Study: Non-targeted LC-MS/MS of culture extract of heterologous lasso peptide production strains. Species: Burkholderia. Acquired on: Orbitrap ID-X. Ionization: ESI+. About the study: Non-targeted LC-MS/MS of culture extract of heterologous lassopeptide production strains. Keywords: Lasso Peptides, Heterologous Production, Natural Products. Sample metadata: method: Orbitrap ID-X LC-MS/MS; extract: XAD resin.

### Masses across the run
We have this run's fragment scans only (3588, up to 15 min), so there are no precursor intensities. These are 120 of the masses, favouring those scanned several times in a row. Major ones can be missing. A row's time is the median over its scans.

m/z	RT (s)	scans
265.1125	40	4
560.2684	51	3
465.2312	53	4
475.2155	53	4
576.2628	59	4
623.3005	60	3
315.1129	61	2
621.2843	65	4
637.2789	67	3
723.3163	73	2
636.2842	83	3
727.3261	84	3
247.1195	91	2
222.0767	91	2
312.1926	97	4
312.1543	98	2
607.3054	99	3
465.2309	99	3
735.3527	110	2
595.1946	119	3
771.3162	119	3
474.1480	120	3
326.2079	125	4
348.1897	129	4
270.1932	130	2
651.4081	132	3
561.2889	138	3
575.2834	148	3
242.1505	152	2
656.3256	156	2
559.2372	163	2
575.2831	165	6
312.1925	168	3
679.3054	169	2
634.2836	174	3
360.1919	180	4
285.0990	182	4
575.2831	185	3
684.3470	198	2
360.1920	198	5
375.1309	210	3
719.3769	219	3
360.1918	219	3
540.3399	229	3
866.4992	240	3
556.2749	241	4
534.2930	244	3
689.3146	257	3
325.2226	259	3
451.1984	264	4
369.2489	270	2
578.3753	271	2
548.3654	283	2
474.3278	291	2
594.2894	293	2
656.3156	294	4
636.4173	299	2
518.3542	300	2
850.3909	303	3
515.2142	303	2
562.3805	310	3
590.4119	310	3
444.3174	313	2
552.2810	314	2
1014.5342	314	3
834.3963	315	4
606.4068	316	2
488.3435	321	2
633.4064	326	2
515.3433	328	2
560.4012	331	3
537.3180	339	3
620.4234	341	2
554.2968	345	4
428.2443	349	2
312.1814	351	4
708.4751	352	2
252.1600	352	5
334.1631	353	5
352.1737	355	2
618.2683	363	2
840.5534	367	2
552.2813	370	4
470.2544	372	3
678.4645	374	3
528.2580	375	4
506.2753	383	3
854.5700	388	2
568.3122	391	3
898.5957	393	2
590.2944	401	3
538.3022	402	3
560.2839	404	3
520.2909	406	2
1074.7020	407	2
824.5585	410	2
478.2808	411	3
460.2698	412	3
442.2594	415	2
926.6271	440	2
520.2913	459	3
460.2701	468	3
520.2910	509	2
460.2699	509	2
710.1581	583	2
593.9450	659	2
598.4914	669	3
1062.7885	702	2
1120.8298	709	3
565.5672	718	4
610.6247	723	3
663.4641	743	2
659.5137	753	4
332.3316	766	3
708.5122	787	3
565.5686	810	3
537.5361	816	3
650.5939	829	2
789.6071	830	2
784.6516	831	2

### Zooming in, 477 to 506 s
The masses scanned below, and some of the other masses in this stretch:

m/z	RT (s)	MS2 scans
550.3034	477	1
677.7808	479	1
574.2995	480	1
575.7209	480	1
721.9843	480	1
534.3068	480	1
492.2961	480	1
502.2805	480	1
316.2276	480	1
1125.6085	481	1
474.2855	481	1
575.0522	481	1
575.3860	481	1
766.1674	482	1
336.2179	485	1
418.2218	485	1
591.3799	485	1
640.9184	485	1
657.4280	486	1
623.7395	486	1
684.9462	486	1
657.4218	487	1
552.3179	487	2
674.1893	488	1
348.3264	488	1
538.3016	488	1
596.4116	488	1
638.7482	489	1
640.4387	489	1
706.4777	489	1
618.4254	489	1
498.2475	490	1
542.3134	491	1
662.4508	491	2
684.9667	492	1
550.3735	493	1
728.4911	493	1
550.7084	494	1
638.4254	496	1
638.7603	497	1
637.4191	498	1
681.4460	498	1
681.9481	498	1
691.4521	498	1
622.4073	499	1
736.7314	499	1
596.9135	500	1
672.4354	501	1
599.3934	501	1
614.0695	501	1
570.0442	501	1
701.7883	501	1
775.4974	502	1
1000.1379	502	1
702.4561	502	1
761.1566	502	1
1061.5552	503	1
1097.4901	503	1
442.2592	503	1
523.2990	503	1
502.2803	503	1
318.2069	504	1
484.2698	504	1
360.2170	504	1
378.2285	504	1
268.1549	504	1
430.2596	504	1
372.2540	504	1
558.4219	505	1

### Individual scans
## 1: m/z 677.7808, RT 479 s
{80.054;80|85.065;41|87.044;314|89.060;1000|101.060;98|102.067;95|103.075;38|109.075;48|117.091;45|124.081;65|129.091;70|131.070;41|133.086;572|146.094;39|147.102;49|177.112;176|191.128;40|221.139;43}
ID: By mass alone: 129.091 C7H13O2+, 101.060 C5H9O2+, 89.060 C4H9O2+, 87.044 C4H7O2+.

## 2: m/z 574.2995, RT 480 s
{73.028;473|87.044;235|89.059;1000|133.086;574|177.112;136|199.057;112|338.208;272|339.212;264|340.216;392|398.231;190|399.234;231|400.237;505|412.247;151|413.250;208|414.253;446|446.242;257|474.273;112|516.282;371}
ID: Likely formula C29H45NO9 ([M+Na]+, ion C29H45NNaO9+). This ion alone may not settle the call. (p = 0.75).
Annotated peaks: 73.028 C3H5O2+ | 87.044 C4H7O2+ | 89.059 C4H9O2+ | 177.112 C8H17O4+ | 199.057 C7H12NaO5+ | 338.208 C20H29NNaO2+ | 339.212 C26H27+ | 398.231 C22H33NNaO4+ | 399.234 C19H36NaO7+ | 412.247 C25H34NO4+ | 413.250 C20H38NaO7+

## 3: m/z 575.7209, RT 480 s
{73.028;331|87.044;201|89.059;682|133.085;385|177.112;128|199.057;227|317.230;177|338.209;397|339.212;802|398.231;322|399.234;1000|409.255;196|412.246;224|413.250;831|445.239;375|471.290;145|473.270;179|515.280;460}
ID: By mass alone: 89.059 C4H9O2+, 87.044 C4H7O2+, 73.028 C3H5O2+.

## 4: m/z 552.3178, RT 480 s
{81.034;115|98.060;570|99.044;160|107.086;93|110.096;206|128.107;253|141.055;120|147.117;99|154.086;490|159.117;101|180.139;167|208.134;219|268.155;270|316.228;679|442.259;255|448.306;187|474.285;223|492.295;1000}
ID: Ion formula C29H46NO9+; adduct and structure open. (p = 1.00).
Annotated peaks: 81.034 C5H5O+ | 98.060 C5H8NO+ | 99.044 C5H7O2+ | 107.086 C8H11+ | 110.096 C7H12N+ | 128.107 C7H14NO+ | 141.055 C7H9O3+ | 147.117 C11H15+ | 154.086 C8H12NO2+ | 159.117 C12H15+ | 180.139 C11H18NO+ | 208.134 C12H18NO2+ | 268.155 C14H22NO4+ | 316.228 C20H30NO2+ | 442.259 C26H36NO5+ | 448.306 C26H42NO5+ | 474.285 C27H40NO6+ (C2H6O3 lost) | 492.295 C27H42NO7+ (C2H4O2 lost)

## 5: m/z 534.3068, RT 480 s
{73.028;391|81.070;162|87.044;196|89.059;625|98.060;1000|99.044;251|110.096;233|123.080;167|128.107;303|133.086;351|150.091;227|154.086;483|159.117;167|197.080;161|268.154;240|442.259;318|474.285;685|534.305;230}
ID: [M+H]+ of C29H43NO8; a weak lead is CC(=O)OC(C)C=CC(=O)NC1CC(C)C(CC=C(C)C=CC2OC(CC(=O)O)CC3(CO3)C2C)OC1C or something close to it. (p = 0.50).
Annotated peaks: 73.028 C3H5O2+ | 81.070 C6H9+ | 87.044 C4H7O2+ | 98.060 C5H8NO+ | 99.044 C5H7O2+ | 110.096 C7H12N+ | 123.080 C8H11O+ | 128.107 C7H14NO+ | 150.091 C9H12NO+ | 154.086 C8H12NO2+ | 159.117 C12H15+ | 197.080 C10H13O4+ | 268.154 C14H22NO4+ | 442.259 C26H36NO5+ (C3H8O3 lost) | 474.285 C27H40NO6+ (C2H4O2 lost) | 534.305 C29H44NO8+ (precursor)

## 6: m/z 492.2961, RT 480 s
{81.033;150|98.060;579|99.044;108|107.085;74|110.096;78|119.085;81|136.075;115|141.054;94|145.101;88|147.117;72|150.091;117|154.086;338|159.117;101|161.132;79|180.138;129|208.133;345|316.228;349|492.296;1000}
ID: Ion formula C27H42NO7+; adduct and structure open. Possibly formed in the source. (p = 1.00).
Annotated peaks: 81.033 C5H5O+ | 98.060 C5H8NO+ | 99.044 C5H7O2+ | 107.085 C8H11+ | 110.096 C7H12N+ | 119.085 C9H11+ | 136.075 C8H10NO+ | 141.054 C7H9O3+ | 145.101 C11H13+ | 147.117 C11H15+ | 150.091 C9H12NO+ | 154.086 C8H12NO2+ | 159.117 C12H15+ | 161.132 C12H17+ | 180.138 C11H18NO+ | 208.133 C12H18NO2+ | 316.228 C20H30NO2+ | 492.296 C27H42NO7+ (precursor)

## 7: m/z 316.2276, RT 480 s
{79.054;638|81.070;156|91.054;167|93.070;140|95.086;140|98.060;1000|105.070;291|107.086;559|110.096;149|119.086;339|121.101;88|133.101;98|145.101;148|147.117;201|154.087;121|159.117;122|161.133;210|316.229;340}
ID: Ion formula C20H30NO2+; adduct and structure open. Possibly formed in the source. (p = 1.00).
Annotated peaks: 79.054 C6H7+ | 81.070 C6H9+ | 91.054 C7H7+ | 93.070 C7H9+ | 95.086 C7H11+ | 98.060 C5H8NO+ | 105.070 C8H9+ | 107.086 C8H11+ | 110.096 C7H12N+ | 119.086 C9H11+ | 121.101 C9H13+ | 145.101 C11H13+ | 147.117 C11H15+ | 154.087 C8H12NO2+ | 159.117 C12H15+ | 161.133 C12H17+ | 316.229 C20H30NO2+ (precursor)

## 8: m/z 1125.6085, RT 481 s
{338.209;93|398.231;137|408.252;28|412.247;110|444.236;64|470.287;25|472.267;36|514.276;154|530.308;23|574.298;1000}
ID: Appears at about the same time as scan 2, and the two masses fit one molecule, C29H45NO9, as [M+Na]+ there and [2M+Na]+ here. The ion is then C58H90N2NaO18+.

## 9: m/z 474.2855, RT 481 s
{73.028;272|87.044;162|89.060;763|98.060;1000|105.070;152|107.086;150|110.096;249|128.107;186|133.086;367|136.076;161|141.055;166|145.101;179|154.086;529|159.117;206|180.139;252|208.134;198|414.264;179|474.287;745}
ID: [M+H-H2O]+ of C27H41NO7; a weak lead is CC(=O)OC(C)C=CC(=O)NC1CC(C)C(CC=C(C)C=CC2OC(C)CC3(CO3)C2O)OC1C or something close to it. (p = 0.51).
Possible structures (probability): 11% CC(=O)OC(C)C=CC(=O)NC1CC(C)C(CC=C(C)C=CC2OC(C)CC3(CO3)C2O)OC1C as [M+H-H2O]+ | 4% CC(=O)OC(C)C=CC(=O)NC1CC(C)C(CC=C(C)C=CC2CC3(CO3)CC(C)(O)O2)OC1C as [M+H-H2O]+ | 3% CC(=O)OC(C)C=CC(=O)NC1CC(C)C(CC=C(C)C=CC2CC3(C=C(C)O2)CO3)OC1C as [M+H]+ (in silico) | 82% something else
Annotated peaks: 73.028 C3H5O2+ | 87.044 C4H7O2+ | 98.060 C5H8NO+ | 105.070 C8H9+ | 107.086 C8H11+ | 110.096 C7H12N+ | 128.107 C7H14NO+ | 136.076 C8H10NO+ | 141.055 C7H9O3+ | 145.101 C11H13+ | 154.086 C8H12NO2+ | 159.117 C12H15+ | 180.139 C11H18NO+ | 208.134 C12H18NO2+ | 414.264 C25H36NO4+ (C2H4O2 lost) | 474.287 C27H40NO6+ (precursor)

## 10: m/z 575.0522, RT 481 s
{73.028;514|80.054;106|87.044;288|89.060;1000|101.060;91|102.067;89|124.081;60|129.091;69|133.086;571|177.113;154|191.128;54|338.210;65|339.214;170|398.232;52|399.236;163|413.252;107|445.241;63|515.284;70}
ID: Candidate ion formulas, none certain: C21H19O19+, score 0.82. Under C21H19O19+: fragment formulas: 101.060 C5H9O2+, 89.060 C4H9O2+, 87.044 C4H7O2+, 73.028 C3H5O2+.

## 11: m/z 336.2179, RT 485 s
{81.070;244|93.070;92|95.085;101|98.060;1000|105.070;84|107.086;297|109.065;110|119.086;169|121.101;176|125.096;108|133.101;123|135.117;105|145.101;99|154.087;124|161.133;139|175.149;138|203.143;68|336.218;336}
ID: Ion formula C19H30NO4+; adduct and structure open. (p = 0.98).
Annotated peaks: 81.070 C6H9+ | 93.070 C7H9+ | 95.085 C7H11+ | 98.060 C5H8NO+ | 105.070 C8H9+ | 107.086 C8H11+ | 109.065 C7H9O+ | 119.086 C9H11+ | 121.101 C9H13+ | 125.096 C8H13O+ | 135.117 C10H15+ | 145.101 C11H13+ | 154.087 C8H12NO2+ | 161.133 C12H17+ | 175.149 C13H19+ | 203.143 C14H19O+ | 336.218 C19H30NO4+ (precursor)

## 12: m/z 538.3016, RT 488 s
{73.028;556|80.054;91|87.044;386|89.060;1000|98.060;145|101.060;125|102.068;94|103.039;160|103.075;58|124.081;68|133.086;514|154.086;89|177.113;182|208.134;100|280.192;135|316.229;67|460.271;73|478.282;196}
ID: Likely formula C28H43NO9 ([M+H]+, ion C28H44NO9+). (p = 0.86).
Annotated peaks: 73.028 C3H5O2+ | 87.044 C4H7O2+ | 89.060 C4H9O2+ | 98.060 C5H8NO+ | 101.060 C5H9O2+ | 103.039 C4H7O3+ | 103.075 C5H11O2+ | 154.086 C8H12NO2+ | 177.113 C8H17O4+ | 208.134 C12H18NO2+ | 460.271 C26H38NO6+ (C2H6O3 lost)

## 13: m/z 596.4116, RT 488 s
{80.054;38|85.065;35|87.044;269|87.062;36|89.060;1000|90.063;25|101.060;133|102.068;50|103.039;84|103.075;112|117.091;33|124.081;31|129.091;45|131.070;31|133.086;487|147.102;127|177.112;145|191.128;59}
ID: By mass alone: 147.102 C7H15O3+, 103.075 C5H11O2+, 103.039 C4H7O3+, 101.060 C5H9O2+, 89.060 C4H9O2+, 87.044 C4H7O2+.

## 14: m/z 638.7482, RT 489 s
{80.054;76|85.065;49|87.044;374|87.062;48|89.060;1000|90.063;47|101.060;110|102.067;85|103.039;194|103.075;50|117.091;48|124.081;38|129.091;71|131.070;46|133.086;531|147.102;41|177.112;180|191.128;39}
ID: By mass alone: 129.091 C7H13O2+, 103.075 C5H11O2+, 103.039 C4H7O3+, 101.060 C5H9O2+, 89.060 C4H9O2+, 87.044 C4H7O2+.

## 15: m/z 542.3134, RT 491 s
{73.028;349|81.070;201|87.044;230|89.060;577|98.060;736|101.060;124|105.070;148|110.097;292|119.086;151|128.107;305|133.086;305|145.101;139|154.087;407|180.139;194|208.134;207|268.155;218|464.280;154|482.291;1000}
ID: Ion formula C31H44NO7+; adduct and structure open. (p = 0.97).
Annotated peaks: 73.028 C3H5O2+ | 81.070 C6H9+ | 87.044 C4H7O2+ | 98.060 C5H8NO+ | 101.060 C5H9O2+ | 105.070 C8H9+ | 110.097 C7H12N+ | 119.086 C9H11+ | 128.107 C7H14NO+ | 145.101 C11H13+ | 154.087 C8H12NO2+ | 180.139 C11H18NO+ | 208.134 C12H18NO2+ | 268.155 C14H22NO4+ | 464.280 C29H38NO4+ (C2H6O3 lost) | 482.291 C29H40NO5+ (C2H4O2 lost)

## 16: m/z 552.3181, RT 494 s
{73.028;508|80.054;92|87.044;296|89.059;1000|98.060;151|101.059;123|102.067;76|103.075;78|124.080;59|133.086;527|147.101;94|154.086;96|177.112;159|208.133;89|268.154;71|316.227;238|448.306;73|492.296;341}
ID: Ion formula C29H46NO9+; adduct and structure open. (p = 0.96).
Annotated peaks: 73.028 C3H5O2+ | 87.044 C4H7O2+ | 89.059 C4H9O2+ | 98.060 C5H8NO+ | 101.059 C5H9O2+ | 103.075 C5H11O2+ | 147.101 C7H15O3+ | 154.086 C8H12NO2+ | 177.112 C8H17O4+ | 208.133 C12H18NO2+ | 268.154 C14H22NO4+ | 316.227 C20H30NO2+ | 448.306 C26H42NO5+ | 492.296 C27H42NO7+ (C2H4O2 lost)

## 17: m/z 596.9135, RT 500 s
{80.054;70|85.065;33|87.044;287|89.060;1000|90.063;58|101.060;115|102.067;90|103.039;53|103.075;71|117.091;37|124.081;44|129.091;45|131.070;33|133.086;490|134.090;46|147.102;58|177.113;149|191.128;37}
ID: By mass alone: 147.102 C7H15O3+, 103.075 C5H11O2+, 103.039 C4H7O3+, 101.060 C5H9O2+, 89.060 C4H9O2+, 87.044 C4H7O2+.

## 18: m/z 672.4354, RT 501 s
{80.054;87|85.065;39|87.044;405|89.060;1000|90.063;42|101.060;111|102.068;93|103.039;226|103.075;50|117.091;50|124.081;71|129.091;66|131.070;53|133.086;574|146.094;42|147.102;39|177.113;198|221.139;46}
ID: By mass alone: 131.070 C6H11O3+, 129.091 C7H13O2+, 117.091 C6H13O2+, 103.075 C5H11O2+, 103.039 C4H7O3+, 101.060 C5H9O2+, 89.060 C4H9O2+, 87.044 C4H7O2+. Candidate ion formulas, none certain: C35H62NO11+, score 0.15.

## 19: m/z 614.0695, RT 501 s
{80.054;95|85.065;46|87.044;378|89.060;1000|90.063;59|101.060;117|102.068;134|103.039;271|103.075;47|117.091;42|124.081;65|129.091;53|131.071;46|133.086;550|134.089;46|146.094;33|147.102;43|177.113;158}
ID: By mass alone: 129.091 C7H13O2+, 103.039 C4H7O3+, 101.060 C5H9O2+, 89.060 C4H9O2+, 87.044 C4H7O2+.

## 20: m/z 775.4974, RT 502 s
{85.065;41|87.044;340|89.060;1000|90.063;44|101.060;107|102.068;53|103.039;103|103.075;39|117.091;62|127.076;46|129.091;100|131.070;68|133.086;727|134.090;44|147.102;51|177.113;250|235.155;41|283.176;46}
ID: By mass alone: 147.102 C7H15O3+, 131.070 C6H11O3+, 129.091 C7H13O2+, 117.091 C6H13O2+, 103.039 C4H7O3+, 101.060 C5H9O2+, 89.060 C4H9O2+, 87.044 C4H7O2+.

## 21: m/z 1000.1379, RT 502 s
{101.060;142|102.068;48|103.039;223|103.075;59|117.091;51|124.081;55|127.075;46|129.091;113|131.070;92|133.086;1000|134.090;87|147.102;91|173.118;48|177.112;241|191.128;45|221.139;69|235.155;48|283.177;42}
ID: By mass alone: 147.102 C7H15O3+, 131.070 C6H11O3+, 129.091 C7H13O2+, 117.091 C6H13O2+, 103.075 C5H11O2+, 103.039 C4H7O3+, 101.060 C5H9O2+.

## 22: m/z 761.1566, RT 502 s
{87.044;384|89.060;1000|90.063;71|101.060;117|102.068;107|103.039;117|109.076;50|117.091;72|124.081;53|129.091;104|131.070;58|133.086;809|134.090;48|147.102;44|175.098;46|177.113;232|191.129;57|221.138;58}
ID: By mass alone: 131.070 C6H11O3+, 129.091 C7H13O2+, 117.091 C6H13O2+, 109.076 C6H9N2+, 103.039 C4H7O3+, 101.060 C5H9O2+, 89.060 C4H9O2+, 87.044 C4H7O2+.

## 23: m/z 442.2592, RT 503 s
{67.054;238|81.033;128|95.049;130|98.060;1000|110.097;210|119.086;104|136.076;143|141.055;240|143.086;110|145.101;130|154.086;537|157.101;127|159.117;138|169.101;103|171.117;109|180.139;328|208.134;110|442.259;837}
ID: Ion formula C26H36NO5+; adduct and structure open. (p = 0.98).
Annotated peaks: 67.054 C5H7+ | 81.033 C5H5O+ | 95.049 C6H7O+ | 98.060 C5H8NO+ | 110.097 C7H12N+ | 119.086 C9H11+ | 136.076 C8H10NO+ | 141.055 C7H9O3+ | 143.086 C11H11+ | 145.101 C11H13+ | 154.086 C8H12NO2+ | 157.101 C12H13+ | 159.117 C12H15+ | 169.101 C13H13+ | 171.117 C13H15+ | 180.139 C11H18NO+ | 208.134 C12H18NO2+ | 442.259 C26H36NO5+ (precursor)

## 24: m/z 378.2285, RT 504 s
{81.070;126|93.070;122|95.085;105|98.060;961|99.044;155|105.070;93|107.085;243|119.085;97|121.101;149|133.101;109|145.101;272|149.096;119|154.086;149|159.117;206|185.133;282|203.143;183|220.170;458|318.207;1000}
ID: Ion formula C21H32NO5+; adduct and structure open. (p = 0.99).
Annotated peaks: 81.070 C6H9+ | 93.070 C7H9+ | 95.085 C7H11+ | 98.060 C5H8NO+ | 99.044 C5H7O2+ | 105.070 C8H9+ | 107.085 C8H11+ | 119.085 C9H11+ | 121.101 C9H13+ | 145.101 C11H13+ | 149.096 C10H13O+ | 154.086 C8H12NO2+ | 159.117 C12H15+ | 185.133 C14H17+ | 203.143 C14H19O+ | 220.170 C14H22NO+ | 318.207 C19H28NO3+ (C2H4O2 lost)

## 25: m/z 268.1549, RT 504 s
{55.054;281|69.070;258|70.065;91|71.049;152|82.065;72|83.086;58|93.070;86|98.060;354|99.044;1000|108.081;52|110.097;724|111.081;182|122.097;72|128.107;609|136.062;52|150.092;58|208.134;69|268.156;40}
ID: Ion formula C14H22NO4+; adduct and structure open. Possibly formed in the source. (p = 0.98).
Annotated peaks: 55.054 C4H7+ | 69.070 C5H9+ | 70.065 C4H8N+ | 71.049 C4H7O+ | 82.065 C5H8N+ | 83.086 C6H11+ | 93.070 C7H9+ | 98.060 C5H8NO+ | 99.044 C5H7O2+ | 108.081 C7H10N+ | 110.097 C7H12N+ | 111.081 C7H11O+ | 122.097 C8H12N+ | 128.107 C7H14NO+ | 150.092 C9H12NO+ | 208.134 C12H18NO2+ (C2H4O2 lost) | 268.156 C14H22NO4+ (precursor)

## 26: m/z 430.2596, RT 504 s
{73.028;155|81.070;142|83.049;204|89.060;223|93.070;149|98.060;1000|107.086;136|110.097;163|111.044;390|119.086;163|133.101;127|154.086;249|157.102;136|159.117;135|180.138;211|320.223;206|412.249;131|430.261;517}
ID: Ion formula C25H36NO5+; adduct and structure open. (p = 1.00).
Annotated peaks: 73.028 C3H5O2+ | 81.070 C6H9+ | 83.049 C5H7O+ | 93.070 C7H9+ | 98.060 C5H8NO+ | 107.086 C8H11+ | 110.097 C7H12N+ | 111.044 C6H7O2+ | 119.086 C9H11+ | 154.086 C8H12NO2+ | 157.102 C12H13+ | 159.117 C12H15+ | 180.138 C11H18NO+ | 320.223 C19H30NO3+ | 412.249 C25H34NO4+ (H2O lost) | 430.261 C25H36NO5+ (precursor)

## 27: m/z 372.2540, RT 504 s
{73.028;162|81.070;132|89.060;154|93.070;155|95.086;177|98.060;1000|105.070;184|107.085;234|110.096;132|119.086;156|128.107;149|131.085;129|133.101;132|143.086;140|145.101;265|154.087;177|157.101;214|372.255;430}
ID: Ion formula C23H34NO3+; adduct and structure open. (p = 1.00).
Annotated peaks: 73.028 C3H5O2+ | 81.070 C6H9+ | 93.070 C7H9+ | 95.086 C7H11+ | 98.060 C5H8NO+ | 105.070 C8H9+ | 107.085 C8H11+ | 110.096 C7H12N+ | 119.086 C9H11+ | 128.107 C7H14NO+ | 131.085 C10H11+ | 143.086 C11H11+ | 145.101 C11H13+ | 154.087 C8H12NO2+ | 157.101 C12H13+ | 372.255 C23H34NO3+ (precursor)

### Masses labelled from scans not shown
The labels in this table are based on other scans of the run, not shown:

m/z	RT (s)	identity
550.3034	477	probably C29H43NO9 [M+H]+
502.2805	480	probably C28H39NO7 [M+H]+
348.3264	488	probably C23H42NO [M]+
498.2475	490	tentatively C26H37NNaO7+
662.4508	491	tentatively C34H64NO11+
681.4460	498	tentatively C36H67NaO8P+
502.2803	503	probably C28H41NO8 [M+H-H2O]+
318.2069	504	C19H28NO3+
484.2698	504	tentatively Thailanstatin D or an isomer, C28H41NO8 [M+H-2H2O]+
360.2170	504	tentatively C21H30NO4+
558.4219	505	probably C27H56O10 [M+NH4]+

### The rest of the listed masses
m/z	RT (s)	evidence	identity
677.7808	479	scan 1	not assigned
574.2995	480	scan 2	probably C29H45NO9 [M+Na]+
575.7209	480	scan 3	not assigned
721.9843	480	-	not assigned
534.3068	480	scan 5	tentatively CC(=O)OC(C)C=CC(=O)NC1CC(C)C(CC=C(C)C=CC2OC(CC(=O)O)CC3(CO3)C2C)OC1C or an isomer, C29H43NO8 [M+H]+
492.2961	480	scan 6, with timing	probably [M+H]+ of the molecule that gives 474.2855 (C27H41NO7)
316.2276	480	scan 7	C20H30NO2+
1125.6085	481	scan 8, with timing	probably [2M+Na]+ of the molecule that gives 574.2995 (C29H45NO9)
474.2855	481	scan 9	tentatively CC(=O)OC(C)C=CC(=O)NC1CC(C)C(CC=C(C)C=CC2OC(C)CC3(CO3)C2O)OC1C or an isomer, C27H41NO7 [M+H-H2O]+
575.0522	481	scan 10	not assigned
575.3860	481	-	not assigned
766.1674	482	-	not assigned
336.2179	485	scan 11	C19H30NO4+
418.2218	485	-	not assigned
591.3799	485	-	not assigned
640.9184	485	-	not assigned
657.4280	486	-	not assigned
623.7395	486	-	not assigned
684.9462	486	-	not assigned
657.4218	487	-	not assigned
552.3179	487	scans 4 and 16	C29H46NO9+
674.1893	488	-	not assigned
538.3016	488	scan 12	probably C28H43NO9 [M+H]+
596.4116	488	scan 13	not assigned
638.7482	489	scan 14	not assigned
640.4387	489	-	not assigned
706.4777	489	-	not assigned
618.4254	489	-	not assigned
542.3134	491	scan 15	C31H44NO7+
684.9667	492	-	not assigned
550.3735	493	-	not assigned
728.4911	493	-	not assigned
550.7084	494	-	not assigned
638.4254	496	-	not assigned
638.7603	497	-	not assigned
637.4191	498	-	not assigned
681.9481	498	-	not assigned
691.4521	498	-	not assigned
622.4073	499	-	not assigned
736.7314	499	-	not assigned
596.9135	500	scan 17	not assigned
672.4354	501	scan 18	not assigned
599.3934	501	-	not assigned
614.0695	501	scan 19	not assigned
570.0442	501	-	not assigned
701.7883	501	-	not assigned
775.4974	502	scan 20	not assigned
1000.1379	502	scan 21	not assigned
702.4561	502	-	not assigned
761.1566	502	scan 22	not assigned
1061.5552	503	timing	probably [2M+Na]+ of the molecule that gives 484.2698 (tentatively Thailanstatin D or an isomer)
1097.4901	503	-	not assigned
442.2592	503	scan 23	C26H36NO5+
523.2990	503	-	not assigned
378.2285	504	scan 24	C21H32NO5+
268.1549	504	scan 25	C14H22NO4+
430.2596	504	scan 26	C25H36NO5+
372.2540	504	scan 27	C23H34NO3+

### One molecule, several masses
- At 480 s, 2 masses probably come from one molecule, C29H45NO9: 574.2995 [M+Na]+ and 1125.6085 [2M+Na]+.
- At 481 s, 2 masses probably come from one molecule, tentatively CC(=O)OC(C)C=CC(=O)NC1CC(C)C(CC=C(C)C=CC2OC(C)CC3(CO3)C2O)OC1C or an isomer (C27H41NO7): 474.2855 [M+H-H2O]+ and 492.2961 [M+H]+.
- At 504 s, 2 masses probably come from one molecule, tentatively Thailanstatin D or an isomer (C28H41NO8): 484.2698 [M+H-2H2O]+ and 1061.5552 [2M+Na]+.